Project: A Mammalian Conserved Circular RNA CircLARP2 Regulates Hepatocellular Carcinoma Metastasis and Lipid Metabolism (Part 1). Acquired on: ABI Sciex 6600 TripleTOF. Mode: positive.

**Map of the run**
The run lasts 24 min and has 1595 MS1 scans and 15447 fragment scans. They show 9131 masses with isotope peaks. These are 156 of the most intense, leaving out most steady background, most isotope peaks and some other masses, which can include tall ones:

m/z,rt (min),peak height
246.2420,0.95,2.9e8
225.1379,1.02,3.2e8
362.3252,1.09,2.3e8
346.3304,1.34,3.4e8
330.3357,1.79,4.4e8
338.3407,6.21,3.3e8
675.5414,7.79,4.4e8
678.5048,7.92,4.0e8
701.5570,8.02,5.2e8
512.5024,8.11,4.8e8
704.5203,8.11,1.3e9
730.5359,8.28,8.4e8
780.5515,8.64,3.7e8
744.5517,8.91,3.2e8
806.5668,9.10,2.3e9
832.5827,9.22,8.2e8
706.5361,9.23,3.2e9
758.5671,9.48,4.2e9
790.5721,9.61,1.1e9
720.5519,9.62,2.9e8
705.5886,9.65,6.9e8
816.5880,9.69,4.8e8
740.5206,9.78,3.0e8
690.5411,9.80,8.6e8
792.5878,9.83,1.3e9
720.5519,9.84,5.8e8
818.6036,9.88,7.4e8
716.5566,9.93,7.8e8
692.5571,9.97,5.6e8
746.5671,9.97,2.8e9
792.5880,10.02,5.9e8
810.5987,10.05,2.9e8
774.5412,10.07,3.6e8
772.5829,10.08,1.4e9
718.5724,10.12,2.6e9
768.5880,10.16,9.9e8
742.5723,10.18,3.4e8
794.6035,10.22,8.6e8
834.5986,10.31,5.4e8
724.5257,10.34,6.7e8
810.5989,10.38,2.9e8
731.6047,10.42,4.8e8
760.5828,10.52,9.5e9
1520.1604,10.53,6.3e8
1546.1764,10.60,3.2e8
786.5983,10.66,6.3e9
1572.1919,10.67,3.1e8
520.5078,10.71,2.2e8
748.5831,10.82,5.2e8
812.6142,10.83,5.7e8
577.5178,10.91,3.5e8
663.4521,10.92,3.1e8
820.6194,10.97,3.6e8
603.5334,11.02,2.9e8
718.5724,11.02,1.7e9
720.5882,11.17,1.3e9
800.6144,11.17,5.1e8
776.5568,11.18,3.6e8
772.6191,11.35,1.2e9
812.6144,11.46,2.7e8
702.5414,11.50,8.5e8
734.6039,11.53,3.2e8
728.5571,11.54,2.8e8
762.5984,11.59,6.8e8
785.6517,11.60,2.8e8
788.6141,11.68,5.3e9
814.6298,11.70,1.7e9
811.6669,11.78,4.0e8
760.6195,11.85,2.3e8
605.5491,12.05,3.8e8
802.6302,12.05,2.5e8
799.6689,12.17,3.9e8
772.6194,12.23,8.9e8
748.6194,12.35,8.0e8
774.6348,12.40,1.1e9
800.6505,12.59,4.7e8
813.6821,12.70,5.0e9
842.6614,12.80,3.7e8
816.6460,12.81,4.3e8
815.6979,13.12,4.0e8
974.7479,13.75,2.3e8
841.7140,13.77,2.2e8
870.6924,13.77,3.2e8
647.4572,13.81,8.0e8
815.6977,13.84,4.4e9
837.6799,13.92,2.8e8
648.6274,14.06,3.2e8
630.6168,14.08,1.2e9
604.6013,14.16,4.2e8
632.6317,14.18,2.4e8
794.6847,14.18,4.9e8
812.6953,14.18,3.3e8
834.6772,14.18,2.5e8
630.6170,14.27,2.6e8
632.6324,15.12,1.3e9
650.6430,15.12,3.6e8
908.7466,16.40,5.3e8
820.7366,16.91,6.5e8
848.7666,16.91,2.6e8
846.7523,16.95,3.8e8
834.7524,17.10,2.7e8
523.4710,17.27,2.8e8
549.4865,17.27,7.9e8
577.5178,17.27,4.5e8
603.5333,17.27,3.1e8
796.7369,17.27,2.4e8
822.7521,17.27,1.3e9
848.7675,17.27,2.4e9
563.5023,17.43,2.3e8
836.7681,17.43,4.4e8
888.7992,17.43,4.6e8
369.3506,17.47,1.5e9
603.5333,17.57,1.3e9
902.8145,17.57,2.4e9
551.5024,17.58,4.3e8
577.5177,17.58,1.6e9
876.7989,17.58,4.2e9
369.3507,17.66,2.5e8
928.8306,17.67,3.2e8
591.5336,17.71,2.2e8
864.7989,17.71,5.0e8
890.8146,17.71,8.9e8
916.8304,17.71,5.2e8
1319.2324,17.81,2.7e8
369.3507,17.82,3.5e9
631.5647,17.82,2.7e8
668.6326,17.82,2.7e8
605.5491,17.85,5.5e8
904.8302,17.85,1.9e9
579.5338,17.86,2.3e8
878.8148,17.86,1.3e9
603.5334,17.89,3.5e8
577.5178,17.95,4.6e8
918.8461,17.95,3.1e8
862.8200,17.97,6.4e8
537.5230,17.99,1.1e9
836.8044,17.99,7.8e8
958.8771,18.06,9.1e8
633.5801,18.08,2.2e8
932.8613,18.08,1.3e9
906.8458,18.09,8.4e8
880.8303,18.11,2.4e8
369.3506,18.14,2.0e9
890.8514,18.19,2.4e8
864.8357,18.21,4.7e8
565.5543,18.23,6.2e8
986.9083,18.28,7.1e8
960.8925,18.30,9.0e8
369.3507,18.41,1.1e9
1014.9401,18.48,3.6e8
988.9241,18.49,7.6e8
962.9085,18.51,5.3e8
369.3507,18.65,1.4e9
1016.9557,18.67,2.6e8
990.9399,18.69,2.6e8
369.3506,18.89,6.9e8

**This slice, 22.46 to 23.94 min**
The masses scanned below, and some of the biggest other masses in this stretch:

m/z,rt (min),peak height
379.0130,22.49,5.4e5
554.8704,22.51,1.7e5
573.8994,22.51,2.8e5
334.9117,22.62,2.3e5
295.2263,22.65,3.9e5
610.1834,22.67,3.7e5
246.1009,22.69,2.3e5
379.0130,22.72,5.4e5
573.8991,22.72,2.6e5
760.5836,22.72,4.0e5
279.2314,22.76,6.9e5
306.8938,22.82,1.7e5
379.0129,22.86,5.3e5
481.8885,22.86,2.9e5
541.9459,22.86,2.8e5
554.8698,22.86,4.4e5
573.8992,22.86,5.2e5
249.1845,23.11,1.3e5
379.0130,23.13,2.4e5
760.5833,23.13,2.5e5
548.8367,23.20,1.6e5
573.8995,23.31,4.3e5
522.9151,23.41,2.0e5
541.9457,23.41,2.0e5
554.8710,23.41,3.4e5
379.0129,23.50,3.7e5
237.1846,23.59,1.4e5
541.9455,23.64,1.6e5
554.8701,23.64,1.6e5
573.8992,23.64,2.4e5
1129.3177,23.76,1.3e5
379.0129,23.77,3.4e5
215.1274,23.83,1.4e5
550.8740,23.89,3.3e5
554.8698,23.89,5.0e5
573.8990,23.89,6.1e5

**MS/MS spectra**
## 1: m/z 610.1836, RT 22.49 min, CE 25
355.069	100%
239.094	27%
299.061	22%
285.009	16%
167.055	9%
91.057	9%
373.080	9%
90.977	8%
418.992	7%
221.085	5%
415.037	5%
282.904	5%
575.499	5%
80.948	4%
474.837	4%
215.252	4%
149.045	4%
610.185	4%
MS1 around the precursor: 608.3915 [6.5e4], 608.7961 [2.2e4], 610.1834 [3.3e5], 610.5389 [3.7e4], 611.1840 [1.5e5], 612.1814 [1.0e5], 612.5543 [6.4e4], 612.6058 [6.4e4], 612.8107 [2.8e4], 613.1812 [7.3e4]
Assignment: Likely siloxane background ion.

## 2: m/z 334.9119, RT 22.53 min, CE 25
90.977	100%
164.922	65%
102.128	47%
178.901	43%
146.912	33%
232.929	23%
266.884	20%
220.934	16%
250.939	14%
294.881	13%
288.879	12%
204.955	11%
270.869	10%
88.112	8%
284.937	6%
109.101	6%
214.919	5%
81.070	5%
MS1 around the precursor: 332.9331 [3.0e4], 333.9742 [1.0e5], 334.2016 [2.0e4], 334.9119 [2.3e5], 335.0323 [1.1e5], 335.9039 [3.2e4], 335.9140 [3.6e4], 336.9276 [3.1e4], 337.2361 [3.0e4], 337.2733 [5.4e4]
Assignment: Likely inorganic or metal-containing ion.

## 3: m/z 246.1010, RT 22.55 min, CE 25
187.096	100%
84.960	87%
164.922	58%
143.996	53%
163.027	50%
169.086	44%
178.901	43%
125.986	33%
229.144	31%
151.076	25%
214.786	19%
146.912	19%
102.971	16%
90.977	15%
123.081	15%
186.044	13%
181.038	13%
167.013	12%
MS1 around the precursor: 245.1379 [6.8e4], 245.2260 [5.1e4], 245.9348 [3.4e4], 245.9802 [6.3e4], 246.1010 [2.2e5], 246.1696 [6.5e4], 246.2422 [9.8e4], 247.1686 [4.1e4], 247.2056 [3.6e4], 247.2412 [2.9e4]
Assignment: Small ions: 151.076 C9H11O2+, 123.081 C8H11O+. The spectrum may be mixed.

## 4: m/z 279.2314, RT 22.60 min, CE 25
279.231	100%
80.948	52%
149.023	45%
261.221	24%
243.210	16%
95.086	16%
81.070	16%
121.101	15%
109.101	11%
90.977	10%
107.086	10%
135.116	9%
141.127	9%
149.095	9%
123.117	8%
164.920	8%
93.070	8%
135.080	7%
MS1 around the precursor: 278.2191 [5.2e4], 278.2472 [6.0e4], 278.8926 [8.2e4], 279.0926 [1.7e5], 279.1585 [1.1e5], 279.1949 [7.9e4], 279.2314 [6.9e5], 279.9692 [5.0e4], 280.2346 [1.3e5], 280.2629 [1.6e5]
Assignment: Ion formula C18H31O2+; adduct and structure open. Class: Fatty Acyls.
Peak formulas, by exact mass:
- 81.070 = C6H9+
- 93.070 = C7H9+
- 95.086 = C7H11+
- 107.086 = C8H11+
- 109.101 = C8H13+
- 121.101 = C9H13+
- 123.117 = C9H15+
- 135.080 = C9H11O+
- 135.116 = C10H15+
- 141.127 = C9H17O+
- 149.095 = C10H13O+
- 243.210 = C18H27+ loss of 2 H2O
- 261.221 = C18H29O+ loss of H2O
- 279.231 = C18H31O2+ precursor

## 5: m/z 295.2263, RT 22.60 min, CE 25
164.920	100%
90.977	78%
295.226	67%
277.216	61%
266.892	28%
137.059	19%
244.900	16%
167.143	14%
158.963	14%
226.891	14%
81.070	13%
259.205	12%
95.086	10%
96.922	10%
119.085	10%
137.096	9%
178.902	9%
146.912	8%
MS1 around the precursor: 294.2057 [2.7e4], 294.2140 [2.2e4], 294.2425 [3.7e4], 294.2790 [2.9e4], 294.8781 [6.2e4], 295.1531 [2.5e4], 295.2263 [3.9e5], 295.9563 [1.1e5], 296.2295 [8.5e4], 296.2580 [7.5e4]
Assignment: Ion C18H31O3+, likely [M+H]+ of C18H30O3; structure open. Some main peaks are unassigned, so the spectrum may be mixed.

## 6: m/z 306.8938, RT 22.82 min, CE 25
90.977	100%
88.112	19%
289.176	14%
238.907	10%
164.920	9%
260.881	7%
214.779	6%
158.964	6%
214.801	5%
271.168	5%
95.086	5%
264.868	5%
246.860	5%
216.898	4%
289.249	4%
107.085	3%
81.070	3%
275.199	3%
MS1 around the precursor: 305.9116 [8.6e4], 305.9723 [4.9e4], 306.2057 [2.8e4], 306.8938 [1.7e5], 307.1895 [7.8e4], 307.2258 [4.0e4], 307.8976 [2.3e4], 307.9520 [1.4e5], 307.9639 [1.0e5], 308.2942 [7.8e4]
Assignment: Likely inorganic or metal-containing ion.

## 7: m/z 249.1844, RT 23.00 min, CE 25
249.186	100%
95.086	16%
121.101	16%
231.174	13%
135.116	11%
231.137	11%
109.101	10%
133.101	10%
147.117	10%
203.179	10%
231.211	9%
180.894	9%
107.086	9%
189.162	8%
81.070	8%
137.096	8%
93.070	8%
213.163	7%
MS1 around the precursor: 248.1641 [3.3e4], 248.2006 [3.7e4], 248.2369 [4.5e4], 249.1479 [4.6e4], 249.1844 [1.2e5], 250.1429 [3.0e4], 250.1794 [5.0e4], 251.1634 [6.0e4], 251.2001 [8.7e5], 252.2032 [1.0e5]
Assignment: Ion formula C16H25O2+; adduct and structure open.
Peak formulas, by exact mass:
- 81.070 = C6H9+
- 93.070 = C7H9+
- 95.086 = C7H11+
- 107.086 = C8H11+
- 109.101 = C8H13+
- 121.101 = C9H13+
- 133.101 = C10H13+
- 135.116 = C10H15+
- 137.096 = C9H13O+
- 147.117 = C11H15+
- 203.179 = C15H23+ loss of CH2O2
- 213.163 = C16H21+ loss of 2 H2O
- 231.174 = C16H23O+ loss of H2O
- 249.186 = C16H25O2+ precursor

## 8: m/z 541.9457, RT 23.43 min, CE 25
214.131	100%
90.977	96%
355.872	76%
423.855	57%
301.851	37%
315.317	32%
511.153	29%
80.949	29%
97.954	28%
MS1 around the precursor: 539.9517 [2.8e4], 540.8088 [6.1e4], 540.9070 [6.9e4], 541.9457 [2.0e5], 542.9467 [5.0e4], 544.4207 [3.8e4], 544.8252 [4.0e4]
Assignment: Likely inorganic or metal-containing ion.

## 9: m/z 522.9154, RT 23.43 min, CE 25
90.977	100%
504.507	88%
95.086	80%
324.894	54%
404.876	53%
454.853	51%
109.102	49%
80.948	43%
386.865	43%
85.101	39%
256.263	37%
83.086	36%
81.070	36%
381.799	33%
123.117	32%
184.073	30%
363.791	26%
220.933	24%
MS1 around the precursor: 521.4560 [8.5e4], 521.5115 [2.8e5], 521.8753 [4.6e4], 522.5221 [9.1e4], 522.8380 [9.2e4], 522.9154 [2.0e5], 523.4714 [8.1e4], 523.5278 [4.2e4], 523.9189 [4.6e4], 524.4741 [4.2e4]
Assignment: Small ions: 123.117 C9H15+, 109.102 C8H13+, 95.086 C7H11+, 85.101 C6H13+, 83.086 C6H11+, 81.070 C6H9+.

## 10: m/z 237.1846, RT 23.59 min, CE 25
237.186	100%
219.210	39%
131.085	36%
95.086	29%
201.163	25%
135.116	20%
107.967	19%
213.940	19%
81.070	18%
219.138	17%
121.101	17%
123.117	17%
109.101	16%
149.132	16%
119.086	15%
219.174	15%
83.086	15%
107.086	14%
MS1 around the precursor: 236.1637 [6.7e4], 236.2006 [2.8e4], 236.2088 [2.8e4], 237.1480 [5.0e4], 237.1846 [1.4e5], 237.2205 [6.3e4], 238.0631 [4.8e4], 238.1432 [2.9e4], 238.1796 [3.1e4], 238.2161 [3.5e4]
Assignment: Ion formula C15H25O2+; adduct and structure open.
Peak formulas, by exact mass:
- 81.070 = C6H9+
- 83.086 = C6H11+
- 95.086 = C7H11+
- 107.086 = C8H11+
- 109.101 = C8H13+
- 119.086 = C9H11+
- 121.101 = C9H13+
- 123.117 = C9H15+
- 135.116 = C10H15+
- 149.132 = C11H17+ loss of C4H8O2
- 201.163 = C15H21+ loss of 2 H2O
- 219.174 = C15H23O+ loss of H2O
- 237.186 = C15H25O2+ precursor

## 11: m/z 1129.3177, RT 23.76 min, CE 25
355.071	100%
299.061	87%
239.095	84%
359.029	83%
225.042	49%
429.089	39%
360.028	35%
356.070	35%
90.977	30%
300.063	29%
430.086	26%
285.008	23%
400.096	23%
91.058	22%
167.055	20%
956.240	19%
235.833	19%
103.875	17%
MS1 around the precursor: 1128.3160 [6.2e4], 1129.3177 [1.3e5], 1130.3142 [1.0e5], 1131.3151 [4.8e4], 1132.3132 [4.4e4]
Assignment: Likely siloxane background ion.

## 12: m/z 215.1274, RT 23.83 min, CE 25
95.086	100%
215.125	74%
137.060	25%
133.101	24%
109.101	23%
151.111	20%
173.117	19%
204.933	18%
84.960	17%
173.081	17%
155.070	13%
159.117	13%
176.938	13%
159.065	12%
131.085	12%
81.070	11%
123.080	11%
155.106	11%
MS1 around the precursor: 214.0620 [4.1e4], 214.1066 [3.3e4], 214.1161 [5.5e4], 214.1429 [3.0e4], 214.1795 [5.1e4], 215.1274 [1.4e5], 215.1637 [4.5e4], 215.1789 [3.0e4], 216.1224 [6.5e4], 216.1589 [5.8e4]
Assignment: Ion C11H19O4+, likely [M+H]+ of C11H18O4; structure open.
Peak formulas, by exact mass:
- 81.070 = C6H9+
- 95.086 = C7H11+
- 109.101 = C8H13+
- 123.080 = C8H11O+ loss of C3H8O3
- 131.085 = C10H11+
- 133.101 = C10H13+
- 137.060 = C8H9O2+
- 151.111 = C10H15O+ loss of CH2O2 + H2O
- 155.070 = C8H11O3+ loss of C3H8O
- 155.106 = C9H15O2+ loss of C2H4O2
- 159.065 = C7H11O4+ loss of C4H8
- 173.081 = C8H13O4+ loss of C3H6
- 173.117 = C9H17O3+ loss of C2H2O
- 215.125 = C11H19O4+ precursor

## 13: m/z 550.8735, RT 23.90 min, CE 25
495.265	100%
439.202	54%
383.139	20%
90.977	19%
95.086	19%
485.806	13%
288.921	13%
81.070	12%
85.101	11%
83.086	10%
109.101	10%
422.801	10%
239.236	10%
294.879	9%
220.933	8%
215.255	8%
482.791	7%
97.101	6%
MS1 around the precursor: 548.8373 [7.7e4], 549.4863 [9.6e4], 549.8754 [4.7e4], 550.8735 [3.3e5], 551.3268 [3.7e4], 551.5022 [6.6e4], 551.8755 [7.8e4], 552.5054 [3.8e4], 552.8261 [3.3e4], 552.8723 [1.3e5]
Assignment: Small ions: 109.101 C8H13+, 95.086 C7H11+, 85.101 C6H13+, 83.086 C6H11+, 81.070 C6H9+.

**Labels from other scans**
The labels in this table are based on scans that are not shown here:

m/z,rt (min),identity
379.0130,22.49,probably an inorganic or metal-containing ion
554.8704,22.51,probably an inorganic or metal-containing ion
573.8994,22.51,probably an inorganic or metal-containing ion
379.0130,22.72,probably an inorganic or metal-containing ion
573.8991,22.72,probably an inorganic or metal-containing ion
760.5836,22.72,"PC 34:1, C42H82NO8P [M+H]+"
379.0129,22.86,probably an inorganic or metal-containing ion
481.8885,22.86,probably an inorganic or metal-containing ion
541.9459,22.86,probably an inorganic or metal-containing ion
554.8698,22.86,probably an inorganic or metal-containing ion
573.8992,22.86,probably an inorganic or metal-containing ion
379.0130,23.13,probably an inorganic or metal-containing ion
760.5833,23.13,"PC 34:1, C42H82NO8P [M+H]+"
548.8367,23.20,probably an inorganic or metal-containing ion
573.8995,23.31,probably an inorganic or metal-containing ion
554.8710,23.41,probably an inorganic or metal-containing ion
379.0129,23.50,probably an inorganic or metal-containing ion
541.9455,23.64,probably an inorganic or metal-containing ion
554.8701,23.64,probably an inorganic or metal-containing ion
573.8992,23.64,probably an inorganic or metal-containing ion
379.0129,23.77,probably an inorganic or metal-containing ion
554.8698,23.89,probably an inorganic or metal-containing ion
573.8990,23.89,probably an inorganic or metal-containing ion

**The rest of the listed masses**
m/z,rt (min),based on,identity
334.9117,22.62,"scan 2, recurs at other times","probably an inorganic or metal-containing ion (perhaps background, or a peak's tail)"
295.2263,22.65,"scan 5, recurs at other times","probably C18H30O3 [M+H]+ (the spectrum may be mixed) (perhaps background, or a peak's tail)"
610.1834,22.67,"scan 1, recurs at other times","probably a siloxane background ion (perhaps background, or a peak's tail)"
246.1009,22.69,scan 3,unassigned
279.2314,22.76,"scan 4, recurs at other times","C18H31O2+ (perhaps background, or a peak's tail)"
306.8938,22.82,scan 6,probably an inorganic or metal-containing ion
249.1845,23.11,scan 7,C16H25O2+
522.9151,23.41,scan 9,unassigned
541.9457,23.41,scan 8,probably an inorganic or metal-containing ion
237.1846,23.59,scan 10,C15H25O2+
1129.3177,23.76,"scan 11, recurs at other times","probably a siloxane background ion (perhaps background, or a peak's tail)"
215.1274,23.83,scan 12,probably C11H18O4 [M+H]+
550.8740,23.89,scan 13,unassigned